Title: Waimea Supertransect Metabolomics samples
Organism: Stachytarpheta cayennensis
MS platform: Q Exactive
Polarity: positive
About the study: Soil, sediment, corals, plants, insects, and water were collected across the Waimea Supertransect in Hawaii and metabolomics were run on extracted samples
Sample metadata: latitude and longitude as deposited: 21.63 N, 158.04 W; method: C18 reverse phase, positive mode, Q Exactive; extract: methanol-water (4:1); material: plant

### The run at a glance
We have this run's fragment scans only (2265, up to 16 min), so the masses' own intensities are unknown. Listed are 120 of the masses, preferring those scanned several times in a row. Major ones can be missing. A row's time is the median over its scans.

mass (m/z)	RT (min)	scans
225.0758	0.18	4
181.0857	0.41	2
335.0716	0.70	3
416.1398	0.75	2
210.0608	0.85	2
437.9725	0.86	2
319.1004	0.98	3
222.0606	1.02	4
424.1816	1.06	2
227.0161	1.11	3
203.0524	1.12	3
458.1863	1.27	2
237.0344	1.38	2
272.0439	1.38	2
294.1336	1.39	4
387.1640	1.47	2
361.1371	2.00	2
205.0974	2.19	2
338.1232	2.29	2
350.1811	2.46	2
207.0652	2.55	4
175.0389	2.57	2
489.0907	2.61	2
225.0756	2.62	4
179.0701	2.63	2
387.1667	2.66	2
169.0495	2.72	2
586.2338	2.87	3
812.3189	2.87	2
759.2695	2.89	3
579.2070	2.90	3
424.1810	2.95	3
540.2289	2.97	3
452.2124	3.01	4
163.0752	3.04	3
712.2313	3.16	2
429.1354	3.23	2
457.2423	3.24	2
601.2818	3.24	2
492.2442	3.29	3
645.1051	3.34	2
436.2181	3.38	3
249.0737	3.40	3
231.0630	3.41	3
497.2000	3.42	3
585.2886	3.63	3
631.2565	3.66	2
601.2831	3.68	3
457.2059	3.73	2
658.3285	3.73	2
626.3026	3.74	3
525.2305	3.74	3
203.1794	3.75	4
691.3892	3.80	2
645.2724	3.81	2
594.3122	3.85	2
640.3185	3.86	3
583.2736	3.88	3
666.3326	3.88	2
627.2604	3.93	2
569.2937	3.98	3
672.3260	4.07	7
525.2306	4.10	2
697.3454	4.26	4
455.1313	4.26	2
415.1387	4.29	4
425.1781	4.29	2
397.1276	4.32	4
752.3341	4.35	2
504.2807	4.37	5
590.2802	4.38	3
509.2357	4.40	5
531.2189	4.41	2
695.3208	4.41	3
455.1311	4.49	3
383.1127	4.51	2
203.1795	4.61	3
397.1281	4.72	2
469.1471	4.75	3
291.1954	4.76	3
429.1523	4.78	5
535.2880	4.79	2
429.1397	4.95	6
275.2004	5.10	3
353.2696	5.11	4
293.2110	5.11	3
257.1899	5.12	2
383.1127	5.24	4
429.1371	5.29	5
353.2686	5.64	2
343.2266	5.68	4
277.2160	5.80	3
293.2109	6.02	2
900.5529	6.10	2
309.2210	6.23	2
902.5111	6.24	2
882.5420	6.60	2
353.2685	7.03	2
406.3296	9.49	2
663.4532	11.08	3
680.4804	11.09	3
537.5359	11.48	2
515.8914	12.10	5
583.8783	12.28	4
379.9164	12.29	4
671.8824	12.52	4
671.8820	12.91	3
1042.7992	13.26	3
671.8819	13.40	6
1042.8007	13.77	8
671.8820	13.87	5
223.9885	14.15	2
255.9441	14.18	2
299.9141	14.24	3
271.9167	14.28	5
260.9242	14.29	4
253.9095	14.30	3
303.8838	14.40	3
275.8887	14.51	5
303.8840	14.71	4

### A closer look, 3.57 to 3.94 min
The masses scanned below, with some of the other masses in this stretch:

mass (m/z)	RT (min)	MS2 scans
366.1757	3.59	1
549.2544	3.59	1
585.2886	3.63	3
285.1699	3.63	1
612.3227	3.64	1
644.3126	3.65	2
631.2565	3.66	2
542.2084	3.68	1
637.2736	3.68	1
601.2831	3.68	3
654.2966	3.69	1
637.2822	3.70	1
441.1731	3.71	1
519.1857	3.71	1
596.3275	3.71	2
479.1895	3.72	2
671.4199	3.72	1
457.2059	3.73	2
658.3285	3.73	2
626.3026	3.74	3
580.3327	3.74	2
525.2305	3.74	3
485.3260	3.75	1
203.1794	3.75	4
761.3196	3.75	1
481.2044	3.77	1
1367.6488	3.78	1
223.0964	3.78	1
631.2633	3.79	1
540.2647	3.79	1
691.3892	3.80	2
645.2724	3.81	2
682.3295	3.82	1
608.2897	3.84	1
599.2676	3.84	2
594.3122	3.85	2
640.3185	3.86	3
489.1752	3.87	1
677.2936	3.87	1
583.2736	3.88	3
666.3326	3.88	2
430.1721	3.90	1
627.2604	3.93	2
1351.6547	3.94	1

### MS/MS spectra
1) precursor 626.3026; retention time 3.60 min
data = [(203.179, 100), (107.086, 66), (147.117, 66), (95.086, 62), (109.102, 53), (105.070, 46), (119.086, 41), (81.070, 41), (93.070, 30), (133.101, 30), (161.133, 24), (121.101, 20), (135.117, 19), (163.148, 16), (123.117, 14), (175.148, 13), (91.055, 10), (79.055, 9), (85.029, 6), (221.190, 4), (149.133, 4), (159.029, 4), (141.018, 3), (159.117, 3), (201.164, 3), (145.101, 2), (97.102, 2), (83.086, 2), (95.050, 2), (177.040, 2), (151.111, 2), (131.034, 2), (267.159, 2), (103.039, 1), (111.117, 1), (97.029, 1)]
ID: Ion C27H48NO15+, likely [M+NH4]+ of C27H44O15; structure open. Confidence 0.77.
Peak formulas, by exact mass:
m/z 221.190 C15H25O+
m/z 203.179 C15H23+
m/z 175.148 C13H19+
m/z 163.148 C12H19+
m/z 161.133 C12H17+
m/z 147.117 C11H15+
m/z 135.117 C10H15+
m/z 133.101 C10H13+
m/z 123.117 C9H15+
m/z 121.101 C9H13+
m/z 119.086 C9H11+
m/z 109.102 C8H13+
m/z 107.086 C8H11+
m/z 105.070 C8H9+
m/z 95.086 C7H11+
m/z 93.070 C7H9+
m/z 91.055 C7H7+
m/z 85.029 C4H5O2+
m/z 81.070 C6H9+
m/z 79.055 C6H7+

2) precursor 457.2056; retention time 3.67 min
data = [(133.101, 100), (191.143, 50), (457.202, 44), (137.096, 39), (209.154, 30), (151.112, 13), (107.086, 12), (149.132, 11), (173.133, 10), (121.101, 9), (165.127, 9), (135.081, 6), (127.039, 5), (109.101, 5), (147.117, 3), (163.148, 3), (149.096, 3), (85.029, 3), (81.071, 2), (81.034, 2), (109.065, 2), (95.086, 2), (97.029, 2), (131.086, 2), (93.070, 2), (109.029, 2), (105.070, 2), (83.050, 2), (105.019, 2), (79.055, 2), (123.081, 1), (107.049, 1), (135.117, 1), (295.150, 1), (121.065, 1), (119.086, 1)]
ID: Ion formula C22H33O10+; adduct and structure open. Confidence 1.00. Likely class: Fatty Acyls.
Peak formulas, by exact mass:
m/z 457.202 precursor
m/z 209.154 C13H21O2+
m/z 191.143 C13H19O+
m/z 173.133 C13H17+
m/z 165.127 C11H17O+
m/z 151.112 C10H15O+
m/z 149.132 C11H17+
m/z 137.096 C9H13O+
m/z 135.081 C9H11O+
m/z 133.101 C10H13+
m/z 127.039 C6H7O3+
m/z 121.101 C9H13+
m/z 109.101 C8H13+
m/z 107.086 C8H11+

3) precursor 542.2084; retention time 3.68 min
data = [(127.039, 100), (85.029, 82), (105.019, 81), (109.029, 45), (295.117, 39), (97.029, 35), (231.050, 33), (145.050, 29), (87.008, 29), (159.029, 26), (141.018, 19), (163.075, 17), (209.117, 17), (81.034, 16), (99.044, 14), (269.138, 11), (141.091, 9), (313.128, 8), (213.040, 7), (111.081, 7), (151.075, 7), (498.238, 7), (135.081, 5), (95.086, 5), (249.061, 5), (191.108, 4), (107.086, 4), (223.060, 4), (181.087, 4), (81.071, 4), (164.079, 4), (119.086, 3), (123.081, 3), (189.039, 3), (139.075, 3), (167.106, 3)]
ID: Ion C21H36NO15+, likely [M+NH4]+ of C21H32O15; structure open. Confidence 0.93.
Peak formulas, by exact mass:
m/z 313.128 C15H21O7+
m/z 295.117 C15H19O6+
m/z 269.138 C14H21O5+
m/z 249.061 C9H13O8+
m/z 231.050 C9H11O7+
m/z 213.040 C9H9O6+
m/z 209.117 C12H17O3+
m/z 191.108 C12H15O2+
m/z 163.075 C10H11O2+
m/z 159.029 C6H7O5+
m/z 151.075 C9H11O2+
m/z 145.050 C6H9O4+
m/z 141.091 C8H13O2+
m/z 141.018 C6H5O4+
m/z 135.081 C9H11O+
m/z 127.039 C6H7O3+
m/z 111.081 C7H11O+
m/z 109.029 C6H5O2+
m/z 107.086 C8H11+
m/z 105.019 C3H5O4+
m/z 99.044 C5H7O2+
m/z 97.029 C5H5O2+
m/z 95.086 C7H11+
m/z 87.008 C3H3O3+
m/z 85.029 C4H5O2+
m/z 81.034 C5H5O+

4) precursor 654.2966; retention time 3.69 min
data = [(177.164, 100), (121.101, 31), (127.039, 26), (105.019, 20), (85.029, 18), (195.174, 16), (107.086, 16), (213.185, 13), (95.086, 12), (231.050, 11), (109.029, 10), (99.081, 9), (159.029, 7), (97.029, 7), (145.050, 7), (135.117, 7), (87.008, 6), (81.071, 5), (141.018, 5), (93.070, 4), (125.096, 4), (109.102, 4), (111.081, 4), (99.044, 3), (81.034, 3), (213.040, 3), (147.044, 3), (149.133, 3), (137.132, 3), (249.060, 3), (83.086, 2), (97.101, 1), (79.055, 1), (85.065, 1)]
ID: Ion C28H48NO16+, likely [M+NH4]+ of C28H44O16; structure open. Confidence 0.99.
Peak formulas, by exact mass:
m/z 231.050 C9H11O7+
m/z 213.185 C13H25O2+
m/z 195.174 C13H23O+
m/z 177.164 C13H21+
m/z 159.029 C6H7O5+
m/z 145.050 C6H9O4+
m/z 141.018 C6H5O4+
m/z 135.117 C10H15+
m/z 127.039 C6H7O3+
m/z 121.101 C9H13+
m/z 109.029 C6H5O2+
m/z 107.086 C8H11+
m/z 105.019 C3H5O4+
m/z 99.081 C6H11O+
m/z 97.029 C5H5O2+
m/z 95.086 C7H11+
m/z 87.008 C3H3O3+
m/z 85.029 C4H5O2+
m/z 81.071 C6H9+

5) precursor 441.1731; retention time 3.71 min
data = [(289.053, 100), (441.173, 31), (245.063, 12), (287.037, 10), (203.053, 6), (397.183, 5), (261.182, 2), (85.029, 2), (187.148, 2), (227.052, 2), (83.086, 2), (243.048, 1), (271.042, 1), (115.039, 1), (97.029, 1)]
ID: Ion C19H30NaO10+, likely [M+Na]+ of C19H30O10; structure open. Confidence 0.99.
Possible structures for C19H30O10 [M+Na]+ (probability):
CC(C)C1=CC(OC2OC(COC(=O)CC(=O)O)C(O)C(O)C2O)C(C)(O)CC1 13%
C=CC(C)(CCC=C(C)CO)OC1OC(COC(=O)CC(=O)O)C(O)C(O)C1O (in silico) 3%
none of these 84%
Peak formulas, by exact mass:
m/z 441.173 precursor
m/z 397.183 C18H30NaO8+ (CO2 lost)
m/z 289.053 C9H14NaO9+
m/z 287.037 C9H12NaO9+
m/z 245.063 C8H14NaO7+
m/z 203.053 C6H12NaO6+

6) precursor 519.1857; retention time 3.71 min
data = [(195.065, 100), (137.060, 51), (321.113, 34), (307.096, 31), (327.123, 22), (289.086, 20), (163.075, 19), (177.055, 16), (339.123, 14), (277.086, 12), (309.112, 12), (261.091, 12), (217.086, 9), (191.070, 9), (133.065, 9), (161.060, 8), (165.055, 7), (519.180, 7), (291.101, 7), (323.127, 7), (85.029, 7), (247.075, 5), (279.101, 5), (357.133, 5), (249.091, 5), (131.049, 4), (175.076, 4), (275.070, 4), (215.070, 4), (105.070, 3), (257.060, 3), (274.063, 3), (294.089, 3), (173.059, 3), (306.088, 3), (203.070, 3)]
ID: Ion formula probably C26H31O11+. Confidence 0.78.
Peak formulas, by exact mass:
m/z 357.133 C20H21O6+
m/z 339.123 C20H19O5+
m/z 327.123 C19H19O5+
m/z 323.127 C20H19O4+
m/z 321.113 C20H17O4+
m/z 309.112 C19H17O4+
m/z 307.096 C19H15O4+
m/z 277.086 C18H13O3+
m/z 261.091 C18H13O2+
m/z 249.091 C17H13O2+
m/z 247.075 C17H11O2+
m/z 217.086 C13H13O3+
m/z 195.065 C10H11O4+
m/z 191.070 C11H11O3+
m/z 177.055 C10H9O3+
m/z 175.076 C11H11O2+
m/z 165.055 C9H9O3+
m/z 163.075 C10H11O2+
m/z 161.060 C10H9O2+
m/z 137.060 C8H9O2+
m/z 133.065 C9H9O+
m/z 131.049 C9H7O+
m/z 85.029 C4H5O2+

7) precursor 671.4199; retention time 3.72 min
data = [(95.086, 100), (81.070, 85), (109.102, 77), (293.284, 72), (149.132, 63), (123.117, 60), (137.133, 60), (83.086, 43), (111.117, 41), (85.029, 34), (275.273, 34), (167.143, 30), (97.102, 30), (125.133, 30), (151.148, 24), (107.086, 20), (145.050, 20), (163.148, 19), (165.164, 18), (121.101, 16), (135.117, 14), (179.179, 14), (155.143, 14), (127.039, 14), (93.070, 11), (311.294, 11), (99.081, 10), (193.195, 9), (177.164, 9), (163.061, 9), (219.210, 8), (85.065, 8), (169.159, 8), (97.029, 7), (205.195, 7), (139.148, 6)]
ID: Ion C32H63O14+, likely [M+H]+ of C32H62O14; structure open. Confidence 0.95.
Peak formulas, by exact mass:
m/z 311.294 C20H39O2+
m/z 293.284 C20H37O+
m/z 275.273 C20H35+
m/z 219.210 C16H27+
m/z 205.195 C15H25+
m/z 193.195 C14H25+
m/z 179.179 C13H23+
m/z 177.164 C13H21+
m/z 169.159 C11H21O+
m/z 167.143 C11H19O+
m/z 165.164 C12H21+
m/z 163.148 C12H19+
m/z 163.061 C6H11O5+
m/z 155.143 C10H19O+
m/z 151.148 C11H19+
m/z 149.132 C11H17+
m/z 145.050 C6H9O4+
m/z 139.148 C10H19+
m/z 137.133 C10H17+
m/z 135.117 C10H15+
m/z 127.039 C6H7O3+
m/z 125.133 C9H17+
m/z 123.117 C9H15+
m/z 121.101 C9H13+
m/z 111.117 C8H15+
m/z 109.102 C8H13+
m/z 107.086 C8H11+
m/z 99.081 C6H11O+
m/z 97.102 C7H13+
m/z 97.029 C5H5O2+
m/z 95.086 C7H11+
m/z 93.070 C7H9+
m/z 85.065 C5H9O+
m/z 85.029 C4H5O2+
m/z 83.086 C6H11+
m/z 81.070 C6H9+

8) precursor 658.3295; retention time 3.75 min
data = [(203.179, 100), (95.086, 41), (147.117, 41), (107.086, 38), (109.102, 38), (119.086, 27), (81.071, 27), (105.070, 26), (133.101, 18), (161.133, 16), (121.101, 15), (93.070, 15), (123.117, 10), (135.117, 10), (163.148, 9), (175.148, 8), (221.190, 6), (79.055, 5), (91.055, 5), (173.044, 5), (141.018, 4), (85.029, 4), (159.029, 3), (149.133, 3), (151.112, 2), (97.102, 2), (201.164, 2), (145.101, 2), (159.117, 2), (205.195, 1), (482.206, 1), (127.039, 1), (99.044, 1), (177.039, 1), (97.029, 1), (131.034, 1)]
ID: Ion formula probably C28H52NO16+. Confidence 0.50.
Peak formulas, by exact mass:
m/z 221.190 C15H25O+
m/z 203.179 C15H23+
m/z 175.148 C13H19+
m/z 173.044 C7H9O5+
m/z 163.148 C12H19+
m/z 161.133 C12H17+
m/z 147.117 C11H15+
m/z 141.018 C6H5O4+
m/z 135.117 C10H15+
m/z 133.101 C10H13+
m/z 123.117 C9H15+
m/z 121.101 C9H13+
m/z 119.086 C9H11+
m/z 109.102 C8H13+
m/z 107.086 C8H11+
m/z 105.070 C8H9+
m/z 95.086 C7H11+
m/z 93.070 C7H9+
m/z 91.055 C7H7+
m/z 85.029 C4H5O2+
m/z 81.071 C6H9+
m/z 79.055 C6H7+

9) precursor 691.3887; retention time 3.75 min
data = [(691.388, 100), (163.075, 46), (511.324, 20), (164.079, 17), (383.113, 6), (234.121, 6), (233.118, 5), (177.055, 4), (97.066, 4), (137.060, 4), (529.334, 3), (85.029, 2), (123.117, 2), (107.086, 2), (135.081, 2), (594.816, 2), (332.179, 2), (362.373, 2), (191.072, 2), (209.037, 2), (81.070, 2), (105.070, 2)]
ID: Ion formula probably C32H60NaO14+. Another ion of the same compound would help confirm this. Confidence 0.52.
Peak formulas, by exact mass:
m/z 691.388 precursor
m/z 529.334 C26H50NaO9+
m/z 511.324 C26H48NaO8+
m/z 233.118 C14H17O3+
m/z 177.055 C10H9O3+
m/z 163.075 C10H11O2+
m/z 137.060 C8H9O2+
m/z 135.081 C9H11O+
m/z 123.117 C9H15+
m/z 107.086 C8H11+
m/z 97.066 C6H9O+
m/z 85.029 C4H5O2+

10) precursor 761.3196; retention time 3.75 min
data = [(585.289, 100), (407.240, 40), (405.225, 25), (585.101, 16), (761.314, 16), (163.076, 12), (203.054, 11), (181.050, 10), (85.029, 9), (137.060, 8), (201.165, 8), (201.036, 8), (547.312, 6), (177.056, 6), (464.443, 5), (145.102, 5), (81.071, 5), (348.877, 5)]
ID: Ion C33H54NaO18+, likely [M+Na]+ of C33H54O18; structure open. Confidence 0.71.
Peak formulas, by exact mass:
m/z 761.314 precursor
m/z 585.289 C27H46NaO12+
m/z 547.312 C27H47O11+
m/z 407.240 C21H36NaO6+
m/z 405.225 C21H34NaO6+
m/z 203.054 C6H12NaO6+
m/z 201.165 C15H21+
m/z 181.050 C9H9O4+
m/z 163.076 C10H11O2+
m/z 145.102 C11H13+
m/z 137.060 C8H9O2+
m/z 85.029 C4H5O2+
m/z 81.071 C6H9+

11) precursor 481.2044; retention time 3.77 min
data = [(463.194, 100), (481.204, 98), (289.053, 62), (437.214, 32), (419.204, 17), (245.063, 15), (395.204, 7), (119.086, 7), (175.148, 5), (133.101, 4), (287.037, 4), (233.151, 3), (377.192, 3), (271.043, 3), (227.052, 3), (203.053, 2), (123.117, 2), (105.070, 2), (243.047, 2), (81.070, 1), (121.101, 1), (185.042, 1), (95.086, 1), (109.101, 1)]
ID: Ion C22H34NaO10+, likely [M+Na]+ of C22H34O10; structure open. Confidence 0.98.
Possible structures for C22H34O10 [M+Na]+ (probability):
CC1=CC(O)CC(C)(C)C1C=CC(C)OC1OC(COC(=O)CC(=O)O)C(O)C(O)C1O (in silico) 10%
CC1=C(C=CC(C)O)C(C)(C)CC(OC2OC(COC(=O)CC(=O)O)C(O)C(O)C2O)C1 (in silico) 4%
none of these 86%
Peak formulas, by exact mass:
m/z 481.204 precursor
m/z 463.194 C22H32NaO9+ (H2O lost)
m/z 419.204 C21H32NaO7+ (CH2O3 lost)
m/z 395.204 C19H32NaO7+ (C3H2O3 lost)
m/z 289.053 C9H14NaO9+
m/z 287.037 C9H12NaO9+
m/z 245.063 C8H14NaO7+
m/z 175.148 C13H19+
m/z 133.101 C10H13+
m/z 119.086 C9H11+

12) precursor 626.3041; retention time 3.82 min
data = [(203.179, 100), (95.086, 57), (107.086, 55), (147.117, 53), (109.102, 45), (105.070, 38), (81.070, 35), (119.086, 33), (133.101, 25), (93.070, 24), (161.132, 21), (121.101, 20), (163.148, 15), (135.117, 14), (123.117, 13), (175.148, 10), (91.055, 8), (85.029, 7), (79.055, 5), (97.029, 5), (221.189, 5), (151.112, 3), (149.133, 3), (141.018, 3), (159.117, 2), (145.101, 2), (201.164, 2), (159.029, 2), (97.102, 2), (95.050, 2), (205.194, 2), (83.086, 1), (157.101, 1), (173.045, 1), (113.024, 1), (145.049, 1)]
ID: Ion formula probably C27H48NO15+. A better scan would help confirm this. Confidence 0.69.
Peak formulas, by exact mass:
m/z 203.179 C15H23+
m/z 175.148 C13H19+
m/z 163.148 C12H19+
m/z 161.132 C12H17+
m/z 147.117 C11H15+
m/z 135.117 C10H15+
m/z 133.101 C10H13+
m/z 123.117 C9H15+
m/z 121.101 C9H13+
m/z 119.086 C9H11+
m/z 109.102 C8H13+
m/z 107.086 C8H11+
m/z 105.070 C8H9+
m/z 97.029 C5H5O2+
m/z 95.086 C7H11+
m/z 93.070 C7H9+
m/z 91.055 C7H7+
m/z 85.029 C4H5O2+
m/z 81.070 C6H9+
m/z 79.055 C6H7+

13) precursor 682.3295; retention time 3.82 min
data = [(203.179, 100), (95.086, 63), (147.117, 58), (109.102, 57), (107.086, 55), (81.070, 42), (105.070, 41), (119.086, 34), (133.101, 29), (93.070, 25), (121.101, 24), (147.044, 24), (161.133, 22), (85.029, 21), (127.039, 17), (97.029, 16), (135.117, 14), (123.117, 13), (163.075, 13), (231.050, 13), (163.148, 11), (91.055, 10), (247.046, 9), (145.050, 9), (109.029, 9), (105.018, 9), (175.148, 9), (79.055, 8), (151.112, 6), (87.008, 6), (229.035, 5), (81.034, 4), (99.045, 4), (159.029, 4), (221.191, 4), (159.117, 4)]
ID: Ion C30H52NO16+, likely [M+NH4]+ of C30H48O16; structure open. Confidence 0.93.
Peak formulas, by exact mass:
m/z 247.046 C9H11O8+
m/z 231.050 C9H11O7+
m/z 229.035 C9H9O7+
m/z 203.179 C15H23+
m/z 175.148 C13H19+
m/z 163.148 C12H19+
m/z 163.075 C10H11O2+
m/z 161.133 C12H17+
m/z 151.112 C10H15O+
m/z 147.117 C11H15+
m/z 147.044 C9H7O2+
m/z 145.050 C6H9O4+
m/z 135.117 C10H15+
m/z 133.101 C10H13+
m/z 127.039 C6H7O3+
m/z 123.117 C9H15+
m/z 121.101 C9H13+
m/z 119.086 C9H11+
m/z 109.102 C8H13+
m/z 109.029 C6H5O2+
m/z 107.086 C8H11+
m/z 105.070 C8H9+
m/z 105.018 C3H5O4+
m/z 97.029 C5H5O2+
m/z 95.086 C7H11+
m/z 93.070 C7H9+
m/z 91.055 C7H7+
m/z 87.008 C3H3O3+
m/z 85.029 C4H5O2+
m/z 81.070 C6H9+
m/z 81.034 C5H5O+
m/z 79.055 C6H7+

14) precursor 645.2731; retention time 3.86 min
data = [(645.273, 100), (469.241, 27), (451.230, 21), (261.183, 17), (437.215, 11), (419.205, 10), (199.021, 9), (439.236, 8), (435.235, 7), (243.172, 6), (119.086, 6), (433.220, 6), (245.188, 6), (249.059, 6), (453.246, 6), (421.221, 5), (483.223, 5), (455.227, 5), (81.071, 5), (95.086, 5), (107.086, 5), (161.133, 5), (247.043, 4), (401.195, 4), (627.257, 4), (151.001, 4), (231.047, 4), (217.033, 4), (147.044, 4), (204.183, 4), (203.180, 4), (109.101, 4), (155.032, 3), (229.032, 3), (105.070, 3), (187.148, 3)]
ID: Ion C28H46NaO15+, likely [M+Na]+ of C28H46O15; structure open. Confidence 0.77.
Peak formulas, by exact mass:
m/z 645.273 precursor
m/z 483.223 C24H35O10+
m/z 469.241 C22H38NaO9+
m/z 453.246 C22H38NaO8+
m/z 451.230 C22H36NaO8+
m/z 437.215 C21H34NaO8+
m/z 435.235 C22H36NaO7+
m/z 433.220 C22H34NaO7+
m/z 421.221 C21H34NaO7+
m/z 419.205 C21H32NaO7+
m/z 401.195 C21H30NaO6+
m/z 261.183 C15H26NaO2+
m/z 249.059 C7H14NaO8+
m/z 247.043 C7H12NaO8+
m/z 245.188 C15H26NaO+
m/z 243.172 C15H24NaO+
m/z 231.047 C7H12NaO7+
m/z 229.032 C7H10NaO7+
m/z 217.033 C6H10NaO7+
m/z 203.180 C15H23+
m/z 199.021 C6H8NaO6+
m/z 187.148 C14H19+
m/z 161.133 C12H17+
m/z 155.032 C5H8NaO4+
m/z 151.001 C5H4NaO4+
m/z 147.044 C9H7O2+
m/z 119.086 C9H11+
m/z 109.101 C8H13+
m/z 107.086 C8H11+
m/z 105.070 C8H9+
m/z 95.086 C7H11+
m/z 81.071 C6H9+

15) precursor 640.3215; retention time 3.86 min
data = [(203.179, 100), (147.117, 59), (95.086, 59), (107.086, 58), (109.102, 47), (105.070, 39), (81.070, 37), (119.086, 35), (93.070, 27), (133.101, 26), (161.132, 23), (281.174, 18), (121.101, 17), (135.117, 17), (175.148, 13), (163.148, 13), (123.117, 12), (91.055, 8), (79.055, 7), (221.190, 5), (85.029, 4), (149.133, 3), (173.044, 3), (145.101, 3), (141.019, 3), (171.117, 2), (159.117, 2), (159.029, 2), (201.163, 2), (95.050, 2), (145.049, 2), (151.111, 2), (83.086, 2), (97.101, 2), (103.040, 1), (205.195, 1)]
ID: Comes out with scan 14, and together they fit one molecule, C28H46O15, as [M+Na]+ there and [M+NH4]+ here. Without that clue: By mass alone: 163.148 C12H19+, 161.132 C12H17+, 147.117 C11H15+, 135.117 C10H15+, 133.101 C10H13+, 123.117 C9H15+, 121.101 C9H13+, 119.086 C9H11+, 109.102 C8H13+, 107.086 C8H11+, 105.070 C8H9+, 95.086 C7H11+, 93.070 C7H9+, 91.055 C7H7+, 81.070 C6H9+, 79.055 C6H7+. Tentative formulas, best first: C46H42NO2+ 0.10. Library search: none.

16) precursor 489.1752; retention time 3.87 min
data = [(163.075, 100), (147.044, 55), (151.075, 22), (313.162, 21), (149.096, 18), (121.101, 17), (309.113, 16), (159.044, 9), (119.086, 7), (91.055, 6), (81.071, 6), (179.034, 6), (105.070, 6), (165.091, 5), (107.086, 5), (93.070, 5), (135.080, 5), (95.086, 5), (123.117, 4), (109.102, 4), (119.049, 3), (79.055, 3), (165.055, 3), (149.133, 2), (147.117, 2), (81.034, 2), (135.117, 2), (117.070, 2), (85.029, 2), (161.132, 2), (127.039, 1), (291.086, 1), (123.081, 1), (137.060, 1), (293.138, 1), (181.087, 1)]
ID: Ion formula probably C25H29O10+. Confidence 0.70.
Peak formulas, by exact mass:
m/z 309.113 C19H17O4+
m/z 179.034 C9H7O4+
m/z 165.091 C10H13O2+
m/z 163.075 C10H11O2+
m/z 159.044 C10H7O2+
m/z 151.075 C9H11O2+
m/z 149.096 C10H13O+
m/z 147.044 C9H7O2+
m/z 135.080 C9H11O+
m/z 123.117 C9H15+
m/z 121.101 C9H13+
m/z 119.086 C9H11+
m/z 107.086 C8H11+
m/z 105.070 C8H9+
m/z 95.086 C7H11+
m/z 93.070 C7H9+
m/z 91.055 C7H7+
m/z 81.071 C6H9+

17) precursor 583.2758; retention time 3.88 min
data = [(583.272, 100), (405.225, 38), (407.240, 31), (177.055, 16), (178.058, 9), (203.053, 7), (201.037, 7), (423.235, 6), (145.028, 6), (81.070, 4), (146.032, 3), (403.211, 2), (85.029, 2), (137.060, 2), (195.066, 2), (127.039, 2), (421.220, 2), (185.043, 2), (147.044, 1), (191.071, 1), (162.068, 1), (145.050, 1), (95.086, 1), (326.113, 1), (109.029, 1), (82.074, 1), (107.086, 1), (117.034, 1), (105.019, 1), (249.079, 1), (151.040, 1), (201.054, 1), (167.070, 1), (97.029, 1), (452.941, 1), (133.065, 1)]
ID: By mass alone: 137.060 C8H9O2+, 85.029 C4H5O2+, 81.070 C6H9+. No confident formula. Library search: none.

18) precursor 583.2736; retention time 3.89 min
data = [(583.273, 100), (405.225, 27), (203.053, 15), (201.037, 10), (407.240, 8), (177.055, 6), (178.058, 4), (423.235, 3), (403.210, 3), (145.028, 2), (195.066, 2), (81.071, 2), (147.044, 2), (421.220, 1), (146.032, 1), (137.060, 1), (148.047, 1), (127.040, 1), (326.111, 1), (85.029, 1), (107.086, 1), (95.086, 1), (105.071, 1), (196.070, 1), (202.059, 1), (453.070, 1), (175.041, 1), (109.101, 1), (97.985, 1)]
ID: Ion formula probably C27H44NaO12+. A better scan would help confirm this. Confidence 0.67.
Peak formulas, by exact mass:
m/z 583.273 precursor
m/z 423.235 C21H36NaO7+
m/z 421.220 C21H34NaO7+
m/z 407.240 C21H36NaO6+
m/z 405.225 C21H34NaO6+
m/z 403.210 C21H32NaO6+
m/z 203.053 C6H12NaO6+
m/z 201.037 C6H10NaO6+
m/z 195.066 C10H11O4+
m/z 177.055 C10H9O3+
m/z 147.044 C9H7O2+
m/z 145.028 C9H5O2+
m/z 137.060 C8H9O2+
m/z 81.071 C6H9+

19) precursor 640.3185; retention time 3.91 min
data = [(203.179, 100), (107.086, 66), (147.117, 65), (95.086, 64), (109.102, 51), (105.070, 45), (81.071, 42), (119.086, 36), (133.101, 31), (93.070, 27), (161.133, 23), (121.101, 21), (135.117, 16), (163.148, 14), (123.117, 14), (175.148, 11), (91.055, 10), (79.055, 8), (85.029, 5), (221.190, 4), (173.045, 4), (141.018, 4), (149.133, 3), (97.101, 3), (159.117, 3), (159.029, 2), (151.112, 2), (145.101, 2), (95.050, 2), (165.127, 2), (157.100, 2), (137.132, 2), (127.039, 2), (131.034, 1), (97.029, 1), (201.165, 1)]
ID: Comes out with scan 14, and together they fit one molecule, C28H46O15, as [M+Na]+ there and [M+NH4]+ here. That would make the ion C28H50NO15+.
Peak formulas, by exact mass:
m/z 221.190 C15H25O+
m/z 203.179 C15H23+
m/z 175.148 C13H19+
m/z 173.045 C7H9O5+
m/z 163.148 C12H19+
m/z 161.133 C12H17+
m/z 147.117 C11H15+
m/z 135.117 C10H15+
m/z 133.101 C10H13+
m/z 123.117 C9H15+
m/z 121.101 C9H13+
m/z 119.086 C9H11+
m/z 109.102 C8H13+
m/z 107.086 C8H11+
m/z 105.070 C8H9+
m/z 95.086 C7H11+
m/z 93.070 C7H9+
m/z 91.055 C7H7+
m/z 85.029 C4H5O2+
m/z 81.071 C6H9+
m/z 79.055 C6H7+

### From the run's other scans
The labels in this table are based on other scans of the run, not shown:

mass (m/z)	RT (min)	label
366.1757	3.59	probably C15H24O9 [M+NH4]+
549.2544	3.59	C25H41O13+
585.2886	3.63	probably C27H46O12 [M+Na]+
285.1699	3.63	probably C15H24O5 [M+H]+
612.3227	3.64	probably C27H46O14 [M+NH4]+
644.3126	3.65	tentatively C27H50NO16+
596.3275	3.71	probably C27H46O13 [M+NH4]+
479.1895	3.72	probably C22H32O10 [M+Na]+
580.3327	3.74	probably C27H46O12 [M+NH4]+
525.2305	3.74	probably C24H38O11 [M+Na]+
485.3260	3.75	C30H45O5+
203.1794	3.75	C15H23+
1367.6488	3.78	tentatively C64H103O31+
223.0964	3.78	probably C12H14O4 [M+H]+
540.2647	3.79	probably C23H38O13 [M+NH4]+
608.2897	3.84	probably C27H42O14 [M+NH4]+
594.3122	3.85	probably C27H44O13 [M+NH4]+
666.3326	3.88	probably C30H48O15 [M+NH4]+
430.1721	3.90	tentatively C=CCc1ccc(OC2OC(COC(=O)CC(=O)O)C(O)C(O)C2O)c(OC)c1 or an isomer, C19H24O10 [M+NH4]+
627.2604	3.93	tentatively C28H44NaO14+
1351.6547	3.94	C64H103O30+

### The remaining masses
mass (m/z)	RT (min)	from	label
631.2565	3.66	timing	probably [M+Na]+ of the molecule that gives 626.3026 (C27H44O15)
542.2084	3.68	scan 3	probably C21H32O15 [M+NH4]+
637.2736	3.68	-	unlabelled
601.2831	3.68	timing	probably [M+Na]+ of the molecule that gives 596.3275 (C27H46O13)
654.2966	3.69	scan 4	probably C28H44O16 [M+NH4]+
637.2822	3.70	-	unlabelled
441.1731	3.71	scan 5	probably C19H30O10 [M+Na]+
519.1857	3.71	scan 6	tentatively C26H31O11+
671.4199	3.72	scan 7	probably C32H62O14 [M+H]+
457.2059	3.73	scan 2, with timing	probably [M+H]+ of the molecule that gives 479.1895 (C22H32O10)
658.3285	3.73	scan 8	tentatively C28H52NO16+
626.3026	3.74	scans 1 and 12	probably C27H44O15 [M+NH4]+
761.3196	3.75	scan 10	probably C33H54O18 [M+Na]+
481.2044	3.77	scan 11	probably C22H34O10 [M+Na]+
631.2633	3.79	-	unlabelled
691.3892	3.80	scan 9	tentatively C32H60NaO14+
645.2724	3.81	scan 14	probably C28H46O15 [M+Na]+
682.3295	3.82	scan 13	probably C30H48O16 [M+NH4]+
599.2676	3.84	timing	probably [M+Na]+ of the molecule that gives 594.3122 (C27H44O13)
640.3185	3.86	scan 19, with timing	probably [M+NH4]+ of the molecule that gives 645.2724 (C28H46O15)
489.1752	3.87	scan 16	tentatively C25H29O10+
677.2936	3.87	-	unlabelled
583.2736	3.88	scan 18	tentatively C27H44NaO12+

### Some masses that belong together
- At 3.71 min, 2 masses probably come from one molecule, C27H46O13: 596.3275 [M+NH4]+ and 601.2831 [M+Na]+.
- At 3.72 min, 2 masses probably come from one molecule, C22H32O10: 479.1895 [M+Na]+ and 457.2059 [M+H]+.
- At 3.74 min, 2 masses probably come from one molecule, C27H44O15: 626.3026 [M+NH4]+ and 631.2565 [M+Na]+.
- At 3.81 min, 2 masses probably come from one molecule, C28H46O15: 645.2724 [M+Na]+ and 640.3185 [M+NH4]+.
- At 3.85 min, 2 masses probably come from one molecule, C27H44O13: 594.3122 [M+NH4]+ and 599.2676 [M+Na]+.